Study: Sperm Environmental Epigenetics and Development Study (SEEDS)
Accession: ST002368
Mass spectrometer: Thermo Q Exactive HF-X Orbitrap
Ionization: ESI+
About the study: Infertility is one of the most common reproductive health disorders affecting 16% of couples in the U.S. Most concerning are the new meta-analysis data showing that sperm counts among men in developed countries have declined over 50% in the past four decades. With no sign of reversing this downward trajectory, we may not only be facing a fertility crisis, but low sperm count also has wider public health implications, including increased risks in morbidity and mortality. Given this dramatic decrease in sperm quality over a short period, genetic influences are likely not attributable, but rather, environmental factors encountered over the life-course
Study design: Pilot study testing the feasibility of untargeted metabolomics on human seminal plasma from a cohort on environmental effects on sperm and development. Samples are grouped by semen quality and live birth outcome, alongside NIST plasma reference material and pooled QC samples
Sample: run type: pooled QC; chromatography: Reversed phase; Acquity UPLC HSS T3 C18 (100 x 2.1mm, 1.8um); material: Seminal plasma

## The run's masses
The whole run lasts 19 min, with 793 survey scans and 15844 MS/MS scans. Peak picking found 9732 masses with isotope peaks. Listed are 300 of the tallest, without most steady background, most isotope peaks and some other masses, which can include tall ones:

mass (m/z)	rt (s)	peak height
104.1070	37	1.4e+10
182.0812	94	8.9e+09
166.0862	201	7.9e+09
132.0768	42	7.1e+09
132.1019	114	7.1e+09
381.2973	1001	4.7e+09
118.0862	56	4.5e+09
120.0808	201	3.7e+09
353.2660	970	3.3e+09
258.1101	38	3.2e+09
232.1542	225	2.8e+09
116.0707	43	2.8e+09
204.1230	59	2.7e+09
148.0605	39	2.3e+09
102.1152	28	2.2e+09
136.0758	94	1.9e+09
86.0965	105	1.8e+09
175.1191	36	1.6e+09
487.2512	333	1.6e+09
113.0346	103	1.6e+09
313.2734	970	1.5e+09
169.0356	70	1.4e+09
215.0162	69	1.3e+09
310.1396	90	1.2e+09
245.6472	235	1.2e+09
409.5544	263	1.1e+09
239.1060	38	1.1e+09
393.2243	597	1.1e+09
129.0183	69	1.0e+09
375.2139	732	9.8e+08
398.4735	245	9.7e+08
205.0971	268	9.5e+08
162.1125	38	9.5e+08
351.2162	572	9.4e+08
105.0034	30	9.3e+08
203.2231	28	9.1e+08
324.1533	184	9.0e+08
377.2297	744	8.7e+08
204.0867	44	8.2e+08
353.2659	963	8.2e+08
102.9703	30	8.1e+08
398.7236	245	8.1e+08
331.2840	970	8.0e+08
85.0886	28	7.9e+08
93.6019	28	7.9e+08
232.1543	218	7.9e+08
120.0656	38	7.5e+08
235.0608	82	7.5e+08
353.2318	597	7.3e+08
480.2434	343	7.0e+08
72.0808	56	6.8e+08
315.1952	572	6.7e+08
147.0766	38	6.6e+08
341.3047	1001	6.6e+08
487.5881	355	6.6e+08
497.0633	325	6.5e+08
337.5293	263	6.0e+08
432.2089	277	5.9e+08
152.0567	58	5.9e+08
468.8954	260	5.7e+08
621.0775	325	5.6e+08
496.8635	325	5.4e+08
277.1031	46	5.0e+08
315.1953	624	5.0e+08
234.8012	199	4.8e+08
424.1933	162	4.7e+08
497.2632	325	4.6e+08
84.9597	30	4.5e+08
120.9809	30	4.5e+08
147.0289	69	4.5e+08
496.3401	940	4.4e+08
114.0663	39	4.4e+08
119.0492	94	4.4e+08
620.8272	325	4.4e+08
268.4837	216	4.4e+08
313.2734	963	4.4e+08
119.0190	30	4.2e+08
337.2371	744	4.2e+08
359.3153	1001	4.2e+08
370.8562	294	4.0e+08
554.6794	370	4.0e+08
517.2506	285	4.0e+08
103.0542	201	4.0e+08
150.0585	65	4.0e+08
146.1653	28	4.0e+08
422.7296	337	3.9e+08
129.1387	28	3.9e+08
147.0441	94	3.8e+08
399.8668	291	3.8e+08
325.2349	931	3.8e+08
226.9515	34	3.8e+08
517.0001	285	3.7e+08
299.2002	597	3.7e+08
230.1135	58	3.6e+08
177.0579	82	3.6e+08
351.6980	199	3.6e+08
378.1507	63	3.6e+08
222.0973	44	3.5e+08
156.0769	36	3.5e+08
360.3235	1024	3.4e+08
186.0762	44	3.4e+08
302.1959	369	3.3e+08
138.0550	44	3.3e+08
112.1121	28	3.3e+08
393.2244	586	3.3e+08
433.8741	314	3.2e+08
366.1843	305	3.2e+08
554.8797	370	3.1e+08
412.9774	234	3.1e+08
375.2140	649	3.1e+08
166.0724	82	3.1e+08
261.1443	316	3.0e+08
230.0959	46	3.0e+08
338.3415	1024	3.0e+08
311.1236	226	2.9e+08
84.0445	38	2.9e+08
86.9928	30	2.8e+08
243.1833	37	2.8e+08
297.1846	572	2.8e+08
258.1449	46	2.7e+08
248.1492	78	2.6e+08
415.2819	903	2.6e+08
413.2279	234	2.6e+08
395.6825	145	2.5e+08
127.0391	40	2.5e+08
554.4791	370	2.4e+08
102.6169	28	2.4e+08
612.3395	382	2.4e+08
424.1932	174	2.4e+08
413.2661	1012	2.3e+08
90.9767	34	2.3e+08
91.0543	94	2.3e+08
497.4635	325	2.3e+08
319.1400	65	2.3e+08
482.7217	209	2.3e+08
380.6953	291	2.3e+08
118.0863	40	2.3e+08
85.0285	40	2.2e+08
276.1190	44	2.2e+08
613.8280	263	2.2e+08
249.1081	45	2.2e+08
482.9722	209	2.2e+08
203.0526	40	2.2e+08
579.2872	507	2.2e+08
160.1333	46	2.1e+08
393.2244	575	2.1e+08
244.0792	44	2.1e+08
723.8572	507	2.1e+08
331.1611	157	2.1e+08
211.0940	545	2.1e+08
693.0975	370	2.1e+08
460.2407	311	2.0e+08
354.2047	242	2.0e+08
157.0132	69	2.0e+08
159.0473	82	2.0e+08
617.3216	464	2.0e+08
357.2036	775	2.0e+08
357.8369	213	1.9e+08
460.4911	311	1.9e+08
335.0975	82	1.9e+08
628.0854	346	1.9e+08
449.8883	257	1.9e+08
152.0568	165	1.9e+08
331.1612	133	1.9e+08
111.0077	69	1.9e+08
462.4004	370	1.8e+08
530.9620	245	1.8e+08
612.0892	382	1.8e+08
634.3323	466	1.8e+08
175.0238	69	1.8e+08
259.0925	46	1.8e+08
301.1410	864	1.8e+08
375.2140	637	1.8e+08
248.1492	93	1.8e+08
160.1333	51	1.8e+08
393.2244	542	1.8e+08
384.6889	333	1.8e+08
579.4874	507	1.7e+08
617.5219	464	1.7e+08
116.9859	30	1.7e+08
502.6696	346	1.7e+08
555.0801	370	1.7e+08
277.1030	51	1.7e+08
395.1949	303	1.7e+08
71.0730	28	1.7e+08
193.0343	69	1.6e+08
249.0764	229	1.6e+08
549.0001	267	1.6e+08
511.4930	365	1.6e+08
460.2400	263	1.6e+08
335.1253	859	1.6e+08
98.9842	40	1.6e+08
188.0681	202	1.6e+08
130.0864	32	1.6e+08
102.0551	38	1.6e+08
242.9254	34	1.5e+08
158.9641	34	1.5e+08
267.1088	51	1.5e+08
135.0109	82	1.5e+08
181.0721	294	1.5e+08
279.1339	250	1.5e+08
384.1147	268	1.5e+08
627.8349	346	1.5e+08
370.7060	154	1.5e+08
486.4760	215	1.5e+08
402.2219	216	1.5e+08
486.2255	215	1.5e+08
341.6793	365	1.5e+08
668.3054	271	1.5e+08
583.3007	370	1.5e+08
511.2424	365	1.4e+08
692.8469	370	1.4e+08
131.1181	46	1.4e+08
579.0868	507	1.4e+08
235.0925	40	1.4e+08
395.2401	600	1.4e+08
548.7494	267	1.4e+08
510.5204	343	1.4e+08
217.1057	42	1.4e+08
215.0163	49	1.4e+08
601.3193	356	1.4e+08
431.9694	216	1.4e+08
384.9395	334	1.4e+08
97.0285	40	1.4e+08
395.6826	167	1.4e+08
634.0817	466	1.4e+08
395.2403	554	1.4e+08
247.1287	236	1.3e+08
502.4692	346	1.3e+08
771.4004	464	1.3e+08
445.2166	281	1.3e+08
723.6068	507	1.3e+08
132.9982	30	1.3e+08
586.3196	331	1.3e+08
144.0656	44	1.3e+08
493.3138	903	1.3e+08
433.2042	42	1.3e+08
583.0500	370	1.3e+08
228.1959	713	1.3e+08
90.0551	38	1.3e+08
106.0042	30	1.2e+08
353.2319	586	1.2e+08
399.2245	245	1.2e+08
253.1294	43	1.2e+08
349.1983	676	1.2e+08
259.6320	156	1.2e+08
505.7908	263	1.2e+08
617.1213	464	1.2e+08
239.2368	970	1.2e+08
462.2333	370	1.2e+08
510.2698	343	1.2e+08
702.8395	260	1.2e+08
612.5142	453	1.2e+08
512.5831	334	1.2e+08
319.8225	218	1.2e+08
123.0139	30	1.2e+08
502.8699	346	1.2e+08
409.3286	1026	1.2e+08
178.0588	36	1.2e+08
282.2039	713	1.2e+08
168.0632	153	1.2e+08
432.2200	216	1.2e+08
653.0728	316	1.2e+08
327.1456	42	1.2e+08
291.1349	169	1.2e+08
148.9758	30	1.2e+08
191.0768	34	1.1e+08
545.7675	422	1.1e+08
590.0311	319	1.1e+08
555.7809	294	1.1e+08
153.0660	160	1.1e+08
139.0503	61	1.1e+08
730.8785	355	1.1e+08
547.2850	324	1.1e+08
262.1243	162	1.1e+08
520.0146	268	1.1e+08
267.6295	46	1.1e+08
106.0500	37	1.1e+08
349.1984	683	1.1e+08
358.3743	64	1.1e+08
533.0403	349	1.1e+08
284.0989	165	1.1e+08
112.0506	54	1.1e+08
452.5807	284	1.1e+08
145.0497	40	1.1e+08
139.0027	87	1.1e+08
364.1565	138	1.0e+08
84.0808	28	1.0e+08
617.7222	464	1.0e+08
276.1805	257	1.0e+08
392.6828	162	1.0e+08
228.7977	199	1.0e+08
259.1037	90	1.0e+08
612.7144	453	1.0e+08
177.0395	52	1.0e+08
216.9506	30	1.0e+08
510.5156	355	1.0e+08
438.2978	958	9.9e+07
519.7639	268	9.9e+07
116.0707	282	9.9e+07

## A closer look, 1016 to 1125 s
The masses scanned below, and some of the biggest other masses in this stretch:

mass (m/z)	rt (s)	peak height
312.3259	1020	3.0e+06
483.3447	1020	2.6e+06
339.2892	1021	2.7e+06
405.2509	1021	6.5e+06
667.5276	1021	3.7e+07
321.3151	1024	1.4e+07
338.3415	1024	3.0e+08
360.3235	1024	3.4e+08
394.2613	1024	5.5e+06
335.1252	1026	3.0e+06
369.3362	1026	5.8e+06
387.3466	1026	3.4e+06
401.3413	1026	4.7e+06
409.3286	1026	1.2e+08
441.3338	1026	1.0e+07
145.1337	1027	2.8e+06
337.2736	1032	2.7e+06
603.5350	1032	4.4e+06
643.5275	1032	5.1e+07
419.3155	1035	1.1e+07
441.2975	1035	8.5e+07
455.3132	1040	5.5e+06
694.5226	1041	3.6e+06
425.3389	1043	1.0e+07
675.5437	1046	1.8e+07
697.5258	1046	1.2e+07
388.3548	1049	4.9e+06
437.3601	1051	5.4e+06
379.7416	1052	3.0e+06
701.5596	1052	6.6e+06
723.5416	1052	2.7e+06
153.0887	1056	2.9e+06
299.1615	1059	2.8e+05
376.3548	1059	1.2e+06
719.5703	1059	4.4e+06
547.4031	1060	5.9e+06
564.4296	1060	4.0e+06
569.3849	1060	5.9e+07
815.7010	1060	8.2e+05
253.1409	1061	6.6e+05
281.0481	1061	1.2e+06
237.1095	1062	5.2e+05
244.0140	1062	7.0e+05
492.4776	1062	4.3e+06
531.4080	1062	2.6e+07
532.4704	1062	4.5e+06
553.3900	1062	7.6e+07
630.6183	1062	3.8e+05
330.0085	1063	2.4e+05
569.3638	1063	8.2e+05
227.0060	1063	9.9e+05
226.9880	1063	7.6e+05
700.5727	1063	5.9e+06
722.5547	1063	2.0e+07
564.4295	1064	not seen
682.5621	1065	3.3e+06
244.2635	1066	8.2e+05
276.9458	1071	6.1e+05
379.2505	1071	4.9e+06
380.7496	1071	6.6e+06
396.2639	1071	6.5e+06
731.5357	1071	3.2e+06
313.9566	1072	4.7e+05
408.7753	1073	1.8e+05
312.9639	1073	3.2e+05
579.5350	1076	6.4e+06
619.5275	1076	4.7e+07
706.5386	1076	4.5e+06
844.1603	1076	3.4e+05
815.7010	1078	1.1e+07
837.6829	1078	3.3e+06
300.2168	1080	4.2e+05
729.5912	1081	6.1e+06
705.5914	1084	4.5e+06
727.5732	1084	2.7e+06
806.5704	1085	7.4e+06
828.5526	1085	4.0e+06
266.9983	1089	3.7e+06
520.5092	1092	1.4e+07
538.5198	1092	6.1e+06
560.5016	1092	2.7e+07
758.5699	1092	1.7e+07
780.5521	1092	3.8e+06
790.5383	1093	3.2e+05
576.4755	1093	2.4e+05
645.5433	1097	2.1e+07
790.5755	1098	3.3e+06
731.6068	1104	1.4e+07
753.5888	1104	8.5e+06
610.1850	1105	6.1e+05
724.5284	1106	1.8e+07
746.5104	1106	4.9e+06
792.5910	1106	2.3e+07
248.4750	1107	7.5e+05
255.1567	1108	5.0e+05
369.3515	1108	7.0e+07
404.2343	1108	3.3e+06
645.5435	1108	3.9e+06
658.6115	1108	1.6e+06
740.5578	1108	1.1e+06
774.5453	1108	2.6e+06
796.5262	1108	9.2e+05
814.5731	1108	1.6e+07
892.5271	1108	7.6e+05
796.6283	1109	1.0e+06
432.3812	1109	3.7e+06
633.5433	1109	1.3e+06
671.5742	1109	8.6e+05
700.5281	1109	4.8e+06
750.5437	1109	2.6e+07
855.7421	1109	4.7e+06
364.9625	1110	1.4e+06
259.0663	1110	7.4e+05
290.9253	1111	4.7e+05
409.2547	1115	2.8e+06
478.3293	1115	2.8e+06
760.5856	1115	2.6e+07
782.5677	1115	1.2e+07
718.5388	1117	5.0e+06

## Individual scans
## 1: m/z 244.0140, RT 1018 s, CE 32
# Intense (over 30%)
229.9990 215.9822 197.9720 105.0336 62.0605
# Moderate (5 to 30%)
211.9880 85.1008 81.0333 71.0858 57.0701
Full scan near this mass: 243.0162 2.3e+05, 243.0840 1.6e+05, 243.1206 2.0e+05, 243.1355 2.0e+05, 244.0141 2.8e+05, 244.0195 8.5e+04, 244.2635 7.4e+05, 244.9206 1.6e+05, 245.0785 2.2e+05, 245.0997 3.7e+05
Mass differences fit C2H4 to 215.9822, C2H6O to 197.9720. By mass alone: 62.0605 C2H8NO+. Formula: undetermined. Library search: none. The spectrum may be mixed.

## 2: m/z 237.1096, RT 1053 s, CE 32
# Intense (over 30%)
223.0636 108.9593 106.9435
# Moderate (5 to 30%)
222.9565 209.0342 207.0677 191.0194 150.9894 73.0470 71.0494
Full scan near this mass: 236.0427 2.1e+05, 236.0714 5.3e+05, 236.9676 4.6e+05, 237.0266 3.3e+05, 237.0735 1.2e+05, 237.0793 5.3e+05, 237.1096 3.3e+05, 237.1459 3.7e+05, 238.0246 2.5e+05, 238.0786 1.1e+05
Likely siloxane background ion. A better scan would help confirm this. (p = 0.93) The spectrum may be mixed.

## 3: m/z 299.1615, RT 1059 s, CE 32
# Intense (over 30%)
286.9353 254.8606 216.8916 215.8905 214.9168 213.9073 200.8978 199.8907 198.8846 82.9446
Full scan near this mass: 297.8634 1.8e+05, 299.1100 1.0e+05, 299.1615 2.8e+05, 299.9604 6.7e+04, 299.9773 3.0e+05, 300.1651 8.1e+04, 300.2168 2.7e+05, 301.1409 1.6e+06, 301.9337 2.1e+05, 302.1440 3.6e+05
Formula: undetermined. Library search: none.

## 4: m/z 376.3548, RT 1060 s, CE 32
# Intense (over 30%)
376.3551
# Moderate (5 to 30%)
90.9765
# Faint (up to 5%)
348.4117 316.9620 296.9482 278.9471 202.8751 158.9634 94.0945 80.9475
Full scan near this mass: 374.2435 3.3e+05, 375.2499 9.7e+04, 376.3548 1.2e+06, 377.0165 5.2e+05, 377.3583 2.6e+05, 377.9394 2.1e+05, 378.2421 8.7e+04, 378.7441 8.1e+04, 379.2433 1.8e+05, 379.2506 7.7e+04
The ion is C23H47NNaO+. This ion alone may not settle the call.

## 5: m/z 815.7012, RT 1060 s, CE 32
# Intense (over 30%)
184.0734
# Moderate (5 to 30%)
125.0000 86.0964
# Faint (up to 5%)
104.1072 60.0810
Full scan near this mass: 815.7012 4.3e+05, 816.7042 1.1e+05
Fragments are those of a sphingomyelin. Mass fits SM 42:1;O2, C47H95N2O6P, as [M+H]+.
Fragment ions: 86.0964 = C5H12N+ | 125.0000 = C2H6O4P+ | 184.0734 = C5H15NO4P+

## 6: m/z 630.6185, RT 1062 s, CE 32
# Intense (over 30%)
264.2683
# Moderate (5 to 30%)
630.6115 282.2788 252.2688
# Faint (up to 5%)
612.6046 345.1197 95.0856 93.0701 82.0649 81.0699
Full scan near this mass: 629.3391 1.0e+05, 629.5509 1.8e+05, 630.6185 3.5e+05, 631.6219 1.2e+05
ceramide; Cer 18:1;O2/24:1; C42H81NO3; [M+H-H2O]+.
Fragment ions: 252.2688 = C17H34N+ | 264.2683 = C18H34N+ | 282.2788 = C18H36NO+ | 630.6115 = C42H80NO2+ (precursor)

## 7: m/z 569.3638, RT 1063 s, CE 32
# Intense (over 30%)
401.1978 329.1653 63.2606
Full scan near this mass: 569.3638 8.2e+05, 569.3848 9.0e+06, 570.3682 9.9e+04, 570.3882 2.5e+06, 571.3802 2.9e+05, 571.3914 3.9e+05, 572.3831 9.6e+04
The ion is C30H58KO5S+. This ion alone may not settle the call. The spectrum may be mixed.

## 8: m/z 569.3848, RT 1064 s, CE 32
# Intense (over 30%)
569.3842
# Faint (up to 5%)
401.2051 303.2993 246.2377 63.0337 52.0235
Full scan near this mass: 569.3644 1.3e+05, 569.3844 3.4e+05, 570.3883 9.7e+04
Ion formula probably C30H58NaO6S+. This ion alone may not settle the call.

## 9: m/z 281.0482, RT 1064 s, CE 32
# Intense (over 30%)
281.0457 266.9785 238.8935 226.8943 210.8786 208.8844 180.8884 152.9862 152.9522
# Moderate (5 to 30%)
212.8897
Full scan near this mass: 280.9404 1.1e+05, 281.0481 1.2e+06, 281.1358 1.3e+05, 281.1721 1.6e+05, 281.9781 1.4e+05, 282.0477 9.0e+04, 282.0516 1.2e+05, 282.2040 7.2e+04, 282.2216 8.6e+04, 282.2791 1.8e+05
Likely inorganic or metal-containing ion. (p = 0.80)

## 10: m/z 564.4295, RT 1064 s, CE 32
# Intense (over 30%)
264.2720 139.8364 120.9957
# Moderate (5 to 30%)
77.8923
Likely formula C30H58O6S ([M+NH4]+, ion C30H62NO6S+). A better scan would help confirm this. (p = 0.77).
Ranked candidates for C30H58O6S [M+NH4]+: Propanoic acid, 3,3'-sulfonylbis-, didodecyl ester, CCCCCCCCCCCCOC(=O)CCS(=O)(=O)CCC(=O)OCCCCCCCCCCCC: 0.37 | none of these: 0.63
Fragment ions: 120.9957 = C3H5O3S+

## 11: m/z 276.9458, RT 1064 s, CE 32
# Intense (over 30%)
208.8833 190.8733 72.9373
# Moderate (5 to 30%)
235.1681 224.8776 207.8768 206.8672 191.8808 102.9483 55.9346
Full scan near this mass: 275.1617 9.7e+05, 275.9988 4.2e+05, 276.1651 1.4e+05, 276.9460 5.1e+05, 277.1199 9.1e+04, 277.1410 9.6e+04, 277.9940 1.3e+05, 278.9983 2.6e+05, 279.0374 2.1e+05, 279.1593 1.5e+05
Likely inorganic or metal-containing ion. (p = 0.80)

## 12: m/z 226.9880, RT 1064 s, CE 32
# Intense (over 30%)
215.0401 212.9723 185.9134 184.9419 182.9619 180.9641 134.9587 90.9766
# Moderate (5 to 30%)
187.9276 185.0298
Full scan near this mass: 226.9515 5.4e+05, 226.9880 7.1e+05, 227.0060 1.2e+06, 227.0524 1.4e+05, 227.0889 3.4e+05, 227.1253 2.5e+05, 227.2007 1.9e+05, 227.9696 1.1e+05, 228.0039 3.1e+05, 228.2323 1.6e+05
Likely inorganic or metal-containing ion. (p = 0.80) The spectrum may be mixed.

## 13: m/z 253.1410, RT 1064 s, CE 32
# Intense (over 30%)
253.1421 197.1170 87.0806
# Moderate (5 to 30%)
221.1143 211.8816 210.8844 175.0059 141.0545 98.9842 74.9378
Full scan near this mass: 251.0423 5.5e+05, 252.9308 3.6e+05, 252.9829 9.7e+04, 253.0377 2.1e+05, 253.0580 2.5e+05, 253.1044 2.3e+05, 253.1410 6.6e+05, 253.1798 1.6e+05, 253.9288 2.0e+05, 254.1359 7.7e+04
Ion formula probably C12H22NaO4+. This spectrum alone may not be enough to confirm it. (p = 0.73) The spectrum may be mixed.
Fragment ions: 87.0806 = C5H11O+ | 141.0545 = C7H9O3+ | 197.1170 = C11H17O3+ | 221.1143 = C11H18NaO3+ | 253.1421 = C12H22NaO4+ (precursor)

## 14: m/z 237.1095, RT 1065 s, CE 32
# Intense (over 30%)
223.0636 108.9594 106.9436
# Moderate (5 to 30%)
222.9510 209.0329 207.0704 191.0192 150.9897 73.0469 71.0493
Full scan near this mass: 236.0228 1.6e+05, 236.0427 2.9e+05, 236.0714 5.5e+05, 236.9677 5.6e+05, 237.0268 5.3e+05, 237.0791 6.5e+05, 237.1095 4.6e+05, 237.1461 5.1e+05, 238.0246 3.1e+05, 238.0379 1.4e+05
Likely siloxane background ion. A better scan would help confirm this. (p = 0.93) The spectrum may be mixed.

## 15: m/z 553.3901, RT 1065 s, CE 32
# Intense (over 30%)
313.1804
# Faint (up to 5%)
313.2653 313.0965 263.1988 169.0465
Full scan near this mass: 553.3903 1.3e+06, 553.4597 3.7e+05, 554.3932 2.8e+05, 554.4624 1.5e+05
Ion formula probably C30H58NaO5S+. A better scan would help confirm this. (p = 0.69).
Ranked candidates for C30H58O5S [M+Na]+: Didodecyl 3,3'-sulphinylbispropionate, CCCCCCCCCCCCOC(=O)CC[S+]([O-])CCC(=O)OCCCCCCCCCCCC: 0.24 | none of these: 0.76
Fragment ions: 263.1988 = C15H28NaO2+ | 313.1804 = C15H30NaO3S+

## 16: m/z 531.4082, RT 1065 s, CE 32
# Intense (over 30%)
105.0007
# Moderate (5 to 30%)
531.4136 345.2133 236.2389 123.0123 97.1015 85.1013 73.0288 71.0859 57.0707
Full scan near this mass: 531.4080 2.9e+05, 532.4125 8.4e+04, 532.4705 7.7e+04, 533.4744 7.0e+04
Likely CCCCCCCCCCCCOC(=O)CCSCCC(=O)OCCCCCCC(O)CCCCC or a close isomer (C30H58O5S, [M+H]+). (p = 0.84). Class: Carboxylic acids and derivatives.
Fragment ions: 57.0707 = C4H9+ | 71.0859 = C5H11+ | 73.0288 = C3H5O2+ | 85.1013 = C6H13+ | 97.1015 = C7H13+ | 105.0007 = C3H5O2S+ | 531.4136 = C30H59O5S+ (precursor)

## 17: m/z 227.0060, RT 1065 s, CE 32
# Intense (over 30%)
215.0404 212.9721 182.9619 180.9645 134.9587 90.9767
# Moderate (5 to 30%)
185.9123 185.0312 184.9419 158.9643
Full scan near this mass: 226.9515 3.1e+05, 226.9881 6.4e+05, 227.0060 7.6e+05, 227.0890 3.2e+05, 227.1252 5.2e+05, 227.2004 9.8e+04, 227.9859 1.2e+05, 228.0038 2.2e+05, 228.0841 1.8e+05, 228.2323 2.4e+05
Likely inorganic or metal-containing ion. (p = 0.80) The spectrum may be mixed.

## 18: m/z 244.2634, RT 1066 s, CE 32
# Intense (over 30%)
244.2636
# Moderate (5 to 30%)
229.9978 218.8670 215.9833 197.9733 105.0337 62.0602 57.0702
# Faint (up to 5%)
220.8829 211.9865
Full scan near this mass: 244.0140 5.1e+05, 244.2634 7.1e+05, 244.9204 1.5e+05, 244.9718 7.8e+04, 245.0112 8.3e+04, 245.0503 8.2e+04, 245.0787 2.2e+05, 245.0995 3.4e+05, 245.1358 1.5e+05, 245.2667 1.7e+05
Likely formula C15H33NO ([M+H]+, ion C15H34NO+). The spectrum may be mixed.

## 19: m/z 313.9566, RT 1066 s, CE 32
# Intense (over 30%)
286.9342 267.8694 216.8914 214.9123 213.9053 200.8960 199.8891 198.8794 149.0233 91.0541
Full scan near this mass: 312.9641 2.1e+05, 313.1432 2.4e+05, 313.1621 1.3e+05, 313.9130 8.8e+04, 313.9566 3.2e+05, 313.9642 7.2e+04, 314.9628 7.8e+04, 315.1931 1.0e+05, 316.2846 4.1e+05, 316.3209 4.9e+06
Likely inorganic or metal-containing ion. (p = 0.80)

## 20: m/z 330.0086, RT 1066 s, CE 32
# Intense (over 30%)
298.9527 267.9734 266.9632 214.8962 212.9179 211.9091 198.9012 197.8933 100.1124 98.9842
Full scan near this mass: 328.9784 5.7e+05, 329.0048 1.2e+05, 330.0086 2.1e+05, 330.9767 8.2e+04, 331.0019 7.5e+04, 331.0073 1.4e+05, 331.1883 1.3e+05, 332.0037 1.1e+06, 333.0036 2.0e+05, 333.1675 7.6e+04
Likely inorganic or metal-containing ion. (p = 0.80)

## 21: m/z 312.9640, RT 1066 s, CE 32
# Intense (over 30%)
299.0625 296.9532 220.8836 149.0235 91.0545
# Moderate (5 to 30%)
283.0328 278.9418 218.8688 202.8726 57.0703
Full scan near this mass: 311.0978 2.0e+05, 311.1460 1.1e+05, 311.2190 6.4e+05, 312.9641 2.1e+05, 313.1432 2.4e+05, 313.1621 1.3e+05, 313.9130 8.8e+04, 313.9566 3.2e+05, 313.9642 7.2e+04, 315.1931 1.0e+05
By mass alone: 91.0545 C7H7+, 57.0703 C4H9+. Often a marker: 91.0545 (benzyl or tropylium); isomers are possible. Formula: undetermined. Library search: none. The spectrum may be mixed.

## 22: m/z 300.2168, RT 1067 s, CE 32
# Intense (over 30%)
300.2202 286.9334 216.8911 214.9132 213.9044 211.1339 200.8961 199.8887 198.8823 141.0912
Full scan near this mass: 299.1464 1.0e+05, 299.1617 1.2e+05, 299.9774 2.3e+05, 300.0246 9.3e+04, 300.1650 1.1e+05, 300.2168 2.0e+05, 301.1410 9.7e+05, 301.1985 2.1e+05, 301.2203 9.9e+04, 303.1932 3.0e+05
By mass alone: 141.0912 C8H13O2+. Formula: undetermined. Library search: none. The spectrum may be mixed.

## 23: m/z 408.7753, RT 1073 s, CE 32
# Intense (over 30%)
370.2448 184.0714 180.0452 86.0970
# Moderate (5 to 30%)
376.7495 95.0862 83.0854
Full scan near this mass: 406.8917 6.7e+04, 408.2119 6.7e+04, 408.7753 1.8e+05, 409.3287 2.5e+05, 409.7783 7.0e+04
By mass alone: 86.0970 C5H12N+, 83.0854 C6H11+. Formula: undetermined. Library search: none. The spectrum may be mixed.

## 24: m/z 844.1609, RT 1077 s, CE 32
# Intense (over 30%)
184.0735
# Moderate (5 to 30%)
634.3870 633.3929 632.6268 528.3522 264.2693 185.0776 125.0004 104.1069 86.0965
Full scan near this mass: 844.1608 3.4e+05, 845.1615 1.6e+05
By mass alone: 104.1069 C5H14NO+, 86.0965 C5H12N+. Often a marker: 104.1069 (choline); isomers are possible. Formula: undetermined. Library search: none.

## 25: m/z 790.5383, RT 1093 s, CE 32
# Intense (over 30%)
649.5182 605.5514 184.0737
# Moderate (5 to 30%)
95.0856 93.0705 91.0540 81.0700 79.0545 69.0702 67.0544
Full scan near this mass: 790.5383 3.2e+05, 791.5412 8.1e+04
Ion formula probably C45H77NO8P+. (p = 0.84). Class: Glycerophospholipids. A better scan would help confirm this.
Fragment ions: 67.0544 = C5H7+ | 69.0702 = C5H9+ | 79.0545 = C6H7+ | 81.0700 = C6H9+ | 91.0540 = C7H7+ | 93.0705 = C7H9+ | 95.0856 = C7H11+ | 184.0737 = C5H15NO4P+ | 605.5514 = C39H73O4+

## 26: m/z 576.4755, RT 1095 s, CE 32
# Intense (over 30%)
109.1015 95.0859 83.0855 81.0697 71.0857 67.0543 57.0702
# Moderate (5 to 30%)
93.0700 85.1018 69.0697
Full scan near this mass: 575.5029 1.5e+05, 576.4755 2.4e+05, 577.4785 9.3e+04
Probably Cer 34:1;O2, C34H67NO3, as [M+K]+. This ion alone may not settle the call. (p = 0.81).
Fragment ions: 57.0702 = C4H9+ | 67.0543 = C5H7+ | 69.0697 = C5H9+ | 71.0857 = C5H11+ | 81.0697 = C6H9+ | 83.0855 = C6H11+ | 85.1018 = C6H13+ | 93.0700 = C7H9+ | 95.0859 = C7H11+ | 109.1015 = C8H13+

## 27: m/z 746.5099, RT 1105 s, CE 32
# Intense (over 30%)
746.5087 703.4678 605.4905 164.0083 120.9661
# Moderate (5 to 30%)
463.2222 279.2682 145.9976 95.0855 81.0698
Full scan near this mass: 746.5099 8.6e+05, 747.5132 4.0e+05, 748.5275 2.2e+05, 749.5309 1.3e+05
Ion formula probably C41H74NNaO7P+. (p = 0.86). Class: Glycerophospholipids.
Fragment ions: 81.0698 = C6H9+ | 95.0855 = C7H11+ | 145.9976 = C2H6NNaO3P+ | 164.0083 = C2H8NNaO4P+ | 279.2682 = C19H35O+ | 463.2222 = C23H37NaO6P+ | 605.4905 = C39H66NaO3+ | 703.4678 = C39H69NaO7P+ | 746.5087 = C41H74NNaO7P+ (precursor)

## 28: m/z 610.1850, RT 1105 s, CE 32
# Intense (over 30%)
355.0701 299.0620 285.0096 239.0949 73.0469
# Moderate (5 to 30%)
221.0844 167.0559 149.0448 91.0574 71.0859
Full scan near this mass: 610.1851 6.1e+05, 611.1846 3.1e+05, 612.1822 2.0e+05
Likely siloxane background ion. (p = 0.95)

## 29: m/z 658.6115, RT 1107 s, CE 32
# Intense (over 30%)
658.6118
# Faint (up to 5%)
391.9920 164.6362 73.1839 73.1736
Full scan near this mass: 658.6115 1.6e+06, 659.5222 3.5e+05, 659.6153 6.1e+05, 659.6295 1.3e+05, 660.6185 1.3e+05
The ion is C41H81NNaO3+. This ion alone may not settle the call.

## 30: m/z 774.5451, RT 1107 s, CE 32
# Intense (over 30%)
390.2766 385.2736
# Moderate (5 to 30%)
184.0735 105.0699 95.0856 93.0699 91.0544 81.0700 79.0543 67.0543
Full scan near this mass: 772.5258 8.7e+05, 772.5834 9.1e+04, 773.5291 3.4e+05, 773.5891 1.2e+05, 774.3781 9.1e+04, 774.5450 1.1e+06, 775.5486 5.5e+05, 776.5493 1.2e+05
Tentative: PE O-40:8 (C45H76NO7P, [M+H]+). Compound class: ether phosphatidylethanolamine.
Fragment ions: 91.0544 = C7H7+ | 93.0699 = C7H9+ | 95.0856 = C7H11+ | 105.0699 = C8H9+ | 184.0735 = C5H15NO4P+ | 385.2736 = C25H37O3+ | 390.2766 = C20H41NO4P+

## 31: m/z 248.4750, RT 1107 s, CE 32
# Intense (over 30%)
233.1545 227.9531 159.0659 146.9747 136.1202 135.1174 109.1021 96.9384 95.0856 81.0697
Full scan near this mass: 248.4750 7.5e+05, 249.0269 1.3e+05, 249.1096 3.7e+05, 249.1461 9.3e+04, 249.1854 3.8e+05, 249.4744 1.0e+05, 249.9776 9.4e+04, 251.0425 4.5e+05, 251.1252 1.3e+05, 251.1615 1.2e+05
Formula: undetermined. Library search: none. The spectrum may be mixed.

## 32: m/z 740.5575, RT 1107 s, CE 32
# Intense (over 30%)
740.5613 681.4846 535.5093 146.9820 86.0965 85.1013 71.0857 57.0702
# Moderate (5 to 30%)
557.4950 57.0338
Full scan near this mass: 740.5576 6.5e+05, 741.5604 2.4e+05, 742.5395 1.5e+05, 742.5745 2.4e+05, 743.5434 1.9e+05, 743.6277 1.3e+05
Probably PC O-32:1, C40H80NO7P, as [M+Na]+. (p = 0.89).
Fragment ions: 57.0338 = C3H5O+ | 57.0702 = C4H9+ | 71.0857 = C5H11+ | 85.1013 = C6H13+ | 86.0965 = C5H12N+ | 146.9820 = C2H5NaO4P+ | 535.5093 = C35H67O3+ | 557.4950 = C37H65O3+ | 681.4846 = C37H71NaO7P+ | 740.5613 = C40H80NNaO7P+ (precursor)

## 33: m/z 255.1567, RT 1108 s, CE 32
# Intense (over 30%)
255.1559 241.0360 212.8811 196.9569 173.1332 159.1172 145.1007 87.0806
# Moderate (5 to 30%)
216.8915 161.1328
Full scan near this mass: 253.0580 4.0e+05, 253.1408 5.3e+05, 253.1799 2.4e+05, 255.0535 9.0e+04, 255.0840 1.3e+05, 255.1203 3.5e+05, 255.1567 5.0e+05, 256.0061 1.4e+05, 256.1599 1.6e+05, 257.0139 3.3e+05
By mass alone: 87.0806 C5H11O+. Formula: undetermined. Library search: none. The spectrum may be mixed.

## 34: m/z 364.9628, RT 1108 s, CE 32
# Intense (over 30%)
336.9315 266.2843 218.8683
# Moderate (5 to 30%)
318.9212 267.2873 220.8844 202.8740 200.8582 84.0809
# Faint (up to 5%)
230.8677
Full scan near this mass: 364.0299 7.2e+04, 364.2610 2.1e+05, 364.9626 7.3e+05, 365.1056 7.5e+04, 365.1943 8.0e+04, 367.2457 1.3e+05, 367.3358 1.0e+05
Likely inorganic or metal-containing ion. (p = 0.80)

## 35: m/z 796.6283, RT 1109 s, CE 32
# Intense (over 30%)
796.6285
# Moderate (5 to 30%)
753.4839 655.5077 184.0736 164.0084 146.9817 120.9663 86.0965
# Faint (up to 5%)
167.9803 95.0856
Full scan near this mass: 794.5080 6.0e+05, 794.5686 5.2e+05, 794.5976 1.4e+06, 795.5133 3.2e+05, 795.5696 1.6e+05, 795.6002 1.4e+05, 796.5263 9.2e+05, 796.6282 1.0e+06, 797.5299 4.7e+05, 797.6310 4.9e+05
By mass alone: 95.0856 C7H11+, 86.0965 C5H12N+. Formula: undetermined. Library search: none.

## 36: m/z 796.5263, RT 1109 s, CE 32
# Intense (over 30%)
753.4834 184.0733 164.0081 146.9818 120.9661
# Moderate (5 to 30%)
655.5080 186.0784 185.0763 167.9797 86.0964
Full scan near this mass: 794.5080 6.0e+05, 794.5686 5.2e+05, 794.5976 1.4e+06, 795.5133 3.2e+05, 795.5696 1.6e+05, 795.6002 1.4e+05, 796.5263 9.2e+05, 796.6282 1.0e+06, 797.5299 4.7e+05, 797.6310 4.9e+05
Comes out with scan 30, and the two masses fit one molecule, C45H76NO7P, as [M+H]+ there and [M+Na]+ here. So this ion is probably C45H76NNaO7P+.
Fragment ions: 86.0964 = C5H12N+ | 146.9818 = C2H5NaO4P+ | 164.0081 = C2H8NNaO4P+ | 753.4834 = C43H71NaO7P+

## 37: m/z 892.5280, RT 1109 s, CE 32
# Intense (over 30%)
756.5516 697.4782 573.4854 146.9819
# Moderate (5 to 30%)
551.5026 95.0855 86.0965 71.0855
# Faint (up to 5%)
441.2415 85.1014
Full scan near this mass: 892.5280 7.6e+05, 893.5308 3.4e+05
By mass alone: 95.0855 C7H11+, 86.0965 C5H12N+, 71.0855 C5H11+. Formula: undetermined. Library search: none.

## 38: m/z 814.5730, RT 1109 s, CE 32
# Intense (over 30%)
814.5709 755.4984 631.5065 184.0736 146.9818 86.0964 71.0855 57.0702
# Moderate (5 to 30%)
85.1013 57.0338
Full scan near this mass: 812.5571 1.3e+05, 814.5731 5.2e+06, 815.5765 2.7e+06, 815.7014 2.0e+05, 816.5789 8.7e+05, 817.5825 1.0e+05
Probably PC O-38:6, C46H82NO7P, as [M+Na]+. (p = 0.72).
Fragment ions: 57.0338 = C3H5O+ | 57.0702 = C4H9+ | 71.0855 = C5H11+ | 85.1013 = C6H13+ | 86.0964 = C5H12N+ | 146.9818 = C2H5NaO4P+ | 755.4984 = C43H73NaO7P+ | 814.5709 = C46H82NNaO7P+ (precursor)

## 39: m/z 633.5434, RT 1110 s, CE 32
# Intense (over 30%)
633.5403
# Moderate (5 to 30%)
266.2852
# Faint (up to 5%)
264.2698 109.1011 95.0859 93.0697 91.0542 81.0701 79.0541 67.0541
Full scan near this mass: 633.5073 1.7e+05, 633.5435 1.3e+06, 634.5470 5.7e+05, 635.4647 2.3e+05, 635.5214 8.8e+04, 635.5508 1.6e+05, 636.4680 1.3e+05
By mass alone: 109.1011 C8H13+, 95.0859 C7H11+, 93.0697 C7H9+, 91.0542 C7H7+, 81.0701 C6H9+, 79.0541 C6H7+, 67.0541 C5H7+. Often a marker: 91.0542 (benzyl or tropylium); isomers are possible. Formula: undetermined. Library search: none.

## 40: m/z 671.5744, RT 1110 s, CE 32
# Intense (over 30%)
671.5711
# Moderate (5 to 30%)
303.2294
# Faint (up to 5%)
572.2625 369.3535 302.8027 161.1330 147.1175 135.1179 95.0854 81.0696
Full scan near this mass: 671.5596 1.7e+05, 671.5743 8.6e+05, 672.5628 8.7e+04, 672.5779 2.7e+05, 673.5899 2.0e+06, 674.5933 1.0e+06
A weak lead: CE 18:2, C45H76O2, [M+Na]+. (p = 0.55).
Fragment ions: 81.0696 = C6H9+ | 95.0854 = C7H11+ | 135.1179 = C10H15+ | 147.1175 = C11H15+ | 161.1330 = C12H17+ | 303.2294 = C18H32NaO2+ | 671.5711 = C45H76NaO2+ (precursor)

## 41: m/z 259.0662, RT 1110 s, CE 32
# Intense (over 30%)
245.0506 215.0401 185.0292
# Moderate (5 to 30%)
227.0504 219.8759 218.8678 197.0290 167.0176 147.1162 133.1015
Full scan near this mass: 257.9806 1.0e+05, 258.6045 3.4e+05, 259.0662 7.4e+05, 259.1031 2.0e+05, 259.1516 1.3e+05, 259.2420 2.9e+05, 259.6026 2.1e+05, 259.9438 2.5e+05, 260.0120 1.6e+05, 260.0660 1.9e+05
Formula: undetermined. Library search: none. The spectrum may be mixed.

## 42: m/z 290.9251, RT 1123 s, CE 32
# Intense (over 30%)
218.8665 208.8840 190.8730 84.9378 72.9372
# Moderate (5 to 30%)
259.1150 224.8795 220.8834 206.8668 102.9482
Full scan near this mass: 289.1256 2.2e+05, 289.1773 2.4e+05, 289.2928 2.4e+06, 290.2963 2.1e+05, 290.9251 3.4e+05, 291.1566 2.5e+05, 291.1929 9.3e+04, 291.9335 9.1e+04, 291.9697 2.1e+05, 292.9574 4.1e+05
Likely inorganic or metal-containing ion. (p = 0.80) The spectrum may be mixed.

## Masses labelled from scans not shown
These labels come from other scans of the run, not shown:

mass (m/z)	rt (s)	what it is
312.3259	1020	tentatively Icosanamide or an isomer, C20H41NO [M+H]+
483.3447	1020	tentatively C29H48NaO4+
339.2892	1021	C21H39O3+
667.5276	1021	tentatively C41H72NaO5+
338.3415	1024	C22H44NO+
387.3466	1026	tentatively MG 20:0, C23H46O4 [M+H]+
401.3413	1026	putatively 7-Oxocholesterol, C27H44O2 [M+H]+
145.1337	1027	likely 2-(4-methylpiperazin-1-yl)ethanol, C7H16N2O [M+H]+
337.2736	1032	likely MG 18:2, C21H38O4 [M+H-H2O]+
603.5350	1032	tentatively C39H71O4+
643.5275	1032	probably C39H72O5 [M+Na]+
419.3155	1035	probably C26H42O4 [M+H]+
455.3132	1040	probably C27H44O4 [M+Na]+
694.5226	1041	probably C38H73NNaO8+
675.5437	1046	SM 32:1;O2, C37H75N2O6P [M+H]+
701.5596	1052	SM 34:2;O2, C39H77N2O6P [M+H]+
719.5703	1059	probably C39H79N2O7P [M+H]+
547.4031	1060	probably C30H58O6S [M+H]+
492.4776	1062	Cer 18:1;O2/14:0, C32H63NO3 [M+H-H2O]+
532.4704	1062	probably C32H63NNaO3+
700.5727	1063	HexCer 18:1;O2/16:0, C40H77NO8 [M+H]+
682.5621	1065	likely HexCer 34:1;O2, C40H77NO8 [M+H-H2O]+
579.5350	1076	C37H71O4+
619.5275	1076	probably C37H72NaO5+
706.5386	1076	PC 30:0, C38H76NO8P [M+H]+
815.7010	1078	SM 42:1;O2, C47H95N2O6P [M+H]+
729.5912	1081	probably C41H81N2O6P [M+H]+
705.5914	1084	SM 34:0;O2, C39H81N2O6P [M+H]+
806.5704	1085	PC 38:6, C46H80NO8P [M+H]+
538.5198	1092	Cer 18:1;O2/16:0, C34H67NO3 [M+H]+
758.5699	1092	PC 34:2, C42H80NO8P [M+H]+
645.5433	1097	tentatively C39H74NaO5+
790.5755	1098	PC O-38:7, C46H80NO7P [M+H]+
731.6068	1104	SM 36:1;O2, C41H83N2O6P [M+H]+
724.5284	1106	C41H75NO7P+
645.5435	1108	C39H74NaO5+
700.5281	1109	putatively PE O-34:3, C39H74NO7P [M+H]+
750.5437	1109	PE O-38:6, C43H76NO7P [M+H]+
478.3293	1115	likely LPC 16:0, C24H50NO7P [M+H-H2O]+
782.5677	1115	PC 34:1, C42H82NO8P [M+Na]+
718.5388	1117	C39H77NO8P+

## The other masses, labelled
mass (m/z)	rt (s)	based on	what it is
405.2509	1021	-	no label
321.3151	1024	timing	probably [M+H-NH3]+ of the molecule that gives 338.3415 (C22H43NO)
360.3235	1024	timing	probably [M+Na]+ of the molecule that gives 338.3415 (C22H43NO)
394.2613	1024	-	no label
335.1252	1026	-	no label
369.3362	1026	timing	probably [M+H-H2O]+ of the molecule that gives 387.3466 (tentatively MG 20:0)
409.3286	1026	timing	probably [M+Na]+ of the molecule that gives 387.3466 (tentatively MG 20:0)
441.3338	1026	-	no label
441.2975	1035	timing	probably [M+Na]+ of the molecule that gives 419.3155 (C26H42O4)
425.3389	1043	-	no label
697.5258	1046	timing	probably [M+Na]+ of the molecule that gives 675.5437 (SM 32:1;O2)
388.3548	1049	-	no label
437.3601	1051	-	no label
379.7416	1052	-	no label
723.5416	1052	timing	probably [M+Na]+ of the molecule that gives 701.5596 (SM 34:2;O2)
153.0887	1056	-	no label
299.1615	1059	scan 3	no label
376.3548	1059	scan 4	probably C23H47NNaO+
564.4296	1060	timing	probably [M+NH4]+ of the molecule that gives 547.4031 (C30H58O6S)
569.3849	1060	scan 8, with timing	probably [M+Na]+ of the molecule that gives 547.4031 (C30H58O6S)
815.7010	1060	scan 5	SM 42:1;O2, C47H95N2O6P [M+H]+
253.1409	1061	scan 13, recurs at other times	tentatively C12H22NaO4+ (the spectrum may be mixed) (perhaps background, or a peak's tail)
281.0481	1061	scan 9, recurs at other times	probably an inorganic or metal-containing ion (perhaps background, or a peak's tail)
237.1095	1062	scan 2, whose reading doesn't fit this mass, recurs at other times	no label (perhaps background, or a peak's tail)
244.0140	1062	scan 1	no label
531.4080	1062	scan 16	likely CCCCCCCCCCCCOC(=O)CCSCCC(=O)OCCCCCCC(O)CCCCC or an isomer, C30H58O5S [M+H]+, usually a lab contaminant
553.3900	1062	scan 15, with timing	probably [M+Na]+ of the molecule that gives 531.4080 (likely CCCCCCCCCCCCOC(=O)CCSCCC(=O)OCCCCCCC(O)CCCCC or an isomer), usually a lab contaminant
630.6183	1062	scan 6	Cer 18:1;O2/24:1, C42H81NO3 [M+H-H2O]+
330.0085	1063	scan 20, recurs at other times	probably an inorganic or metal-containing ion (perhaps background, or a peak's tail)
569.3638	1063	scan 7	probably C30H58KO5S+ (the spectrum may be mixed)
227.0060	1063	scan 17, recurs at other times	probably an inorganic or metal-containing ion (perhaps background, or a peak's tail)
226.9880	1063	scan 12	probably an inorganic or metal-containing ion
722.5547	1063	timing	probably [M+Na]+ of the molecule that gives 700.5727 (HexCer 18:1;O2/16:0)
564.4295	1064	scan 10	probably C30H58O6S [M+NH4]+ (not in the survey scan, so doubtful)
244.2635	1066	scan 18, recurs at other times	probably C15H33NO [M+H]+ (the spectrum may be mixed) (perhaps background, or a peak's tail)
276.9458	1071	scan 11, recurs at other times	probably an inorganic or metal-containing ion (perhaps background, or a peak's tail)
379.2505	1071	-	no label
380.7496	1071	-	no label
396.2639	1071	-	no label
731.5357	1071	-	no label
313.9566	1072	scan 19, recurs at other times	probably an inorganic or metal-containing ion (perhaps background, or a peak's tail)
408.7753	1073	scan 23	no label
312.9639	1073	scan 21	no label
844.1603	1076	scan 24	no label
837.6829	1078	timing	probably [M+Na]+ of the molecule that gives 815.7010 (SM 42:1;O2)
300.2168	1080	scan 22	no label
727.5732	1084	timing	probably [M+Na]+ of the molecule that gives 705.5914 (SM 34:0;O2)
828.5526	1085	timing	probably [M+Na]+ of the molecule that gives 806.5704 (PC 38:6)
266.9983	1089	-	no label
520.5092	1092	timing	probably [M+H-H2O]+ of the molecule that gives 538.5198 (Cer 18:1;O2/16:0)
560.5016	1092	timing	probably [M+Na]+ of the molecule that gives 538.5198 (Cer 18:1;O2/16:0)
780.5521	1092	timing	probably [M+Na]+ of the molecule that gives 758.5699 (PC 34:2)
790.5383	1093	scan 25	tentatively C45H77NO8P+
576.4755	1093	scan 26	likely Cer 34:1;O2, C34H67NO3 [M+K]+
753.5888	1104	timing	probably [M+Na]+ of the molecule that gives 731.6068 (SM 36:1;O2)
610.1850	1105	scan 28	probably a siloxane background ion
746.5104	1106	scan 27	tentatively C41H74NNaO7P+
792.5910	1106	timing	probably [M+H]+ of the molecule that gives 814.5731 (likely PC O-38:6)
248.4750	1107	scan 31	no label
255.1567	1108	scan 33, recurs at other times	no label (perhaps background, or a peak's tail)
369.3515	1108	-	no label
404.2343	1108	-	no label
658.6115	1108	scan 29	probably C41H81NNaO3+
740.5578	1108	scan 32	likely PC O-32:1, C40H80NO7P [M+Na]+
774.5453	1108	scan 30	tentatively PE O-40:8 or an isomer, C45H76NO7P [M+H]+
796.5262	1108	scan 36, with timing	probably [M+Na]+ of the molecule that gives 774.5453 (tentatively PE O-40:8 or an isomer)
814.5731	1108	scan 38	likely PC O-38:6, C46H82NO7P [M+Na]+
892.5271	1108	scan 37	no label
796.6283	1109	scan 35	no label
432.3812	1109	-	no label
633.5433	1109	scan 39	no label
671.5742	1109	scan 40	tentatively CE 18:2, C45H76O2 [M+Na]+
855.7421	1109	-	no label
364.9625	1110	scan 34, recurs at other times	probably an inorganic or metal-containing ion (perhaps background, or a peak's tail)
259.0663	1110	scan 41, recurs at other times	no label (perhaps background, or a peak's tail)
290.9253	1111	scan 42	probably an inorganic or metal-containing ion
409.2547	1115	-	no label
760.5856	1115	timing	probably [M+H]+ of the molecule that gives 782.5677 (PC 34:1)

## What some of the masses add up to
- At 1024 s, 3 masses probably come from one molecule, C22H43NO: 338.3415 [M+H]+, 360.3235 [M+Na]+ and 321.3151 [M+H-NH3]+.
- At 1026 s, 3 masses probably come from one molecule, tentatively MG 20:0 (C23H46O4): 387.3466 [M+H]+, 409.3286 [M+Na]+ and 369.3362 [M+H-H2O]+.
- At 1035 s, 2 masses probably come from one molecule, C26H42O4: 419.3155 [M+H]+ and 441.2975 [M+Na]+.
- At 1046 s, 2 masses probably come from one molecule, SM 32:1;O2 (C37H75N2O6P): 675.5437 [M+H]+ and 697.5258 [M+Na]+.
- At 1052 s, 2 masses probably come from one molecule, SM 34:2;O2 (C39H77N2O6P): 701.5596 [M+H]+ and 723.5416 [M+Na]+.
- At 1060 s, 3 masses probably come from one molecule, C30H58O6S: 547.4031 [M+H]+, 569.3849 [M+Na]+ and 564.4296 [M+NH4]+.
- At 1062 s, 2 masses probably come from one molecule, likely CCCCCCCCCCCCOC(=O)CCSCCC(=O)OCCCCCCC(O)CCCCC or an isomer (C30H58O5S), usually a lab contaminant: 531.4080 [M+H]+ and 553.3900 [M+Na]+.
- At 1063 s, 2 masses probably come from one molecule, HexCer 18:1;O2/16:0 (C40H77NO8): 700.5727 [M+H]+ and 722.5547 [M+Na]+.
- At 1078 s, 2 masses probably come from one molecule, SM 42:1;O2 (C47H95N2O6P): 815.7010 [M+H]+ and 837.6829 [M+Na]+.
- At 1084 s, 2 masses probably come from one molecule, SM 34:0;O2 (C39H81N2O6P): 705.5914 [M+H]+ and 727.5732 [M+Na]+.
- At 1085 s, 2 masses probably come from one molecule, PC 38:6 (C46H80NO8P): 806.5704 [M+H]+ and 828.5526 [M+Na]+.
- At 1092 s, 2 masses probably come from one molecule, PC 34:2 (C42H80NO8P): 758.5699 [M+H]+ and 780.5521 [M+Na]+.
- At 1092 s, 3 masses probably come from one molecule, Cer 18:1;O2/16:0 (C34H67NO3): 538.5198 [M+H]+, 560.5016 [M+Na]+ and 520.5092 [M+H-H2O]+.
- At 1104 s, 2 masses probably come from one molecule, SM 36:1;O2 (C41H83N2O6P): 731.6068 [M+H]+ and 753.5888 [M+Na]+.
- At 1108 s, 2 masses probably come from one molecule, likely PC O-38:6 (C46H82NO7P): 814.5731 [M+Na]+ and 792.5910 [M+H]+.
- At 1108 s, 2 masses probably come from one molecule, tentatively PE O-40:8 or an isomer (C45H76NO7P): 774.5453 [M+H]+ and 796.5262 [M+Na]+.
- At 1115 s, 2 masses probably come from one molecule, PC 34:1 (C42H82NO8P): 782.5677 [M+Na]+ and 760.5856 [M+H]+.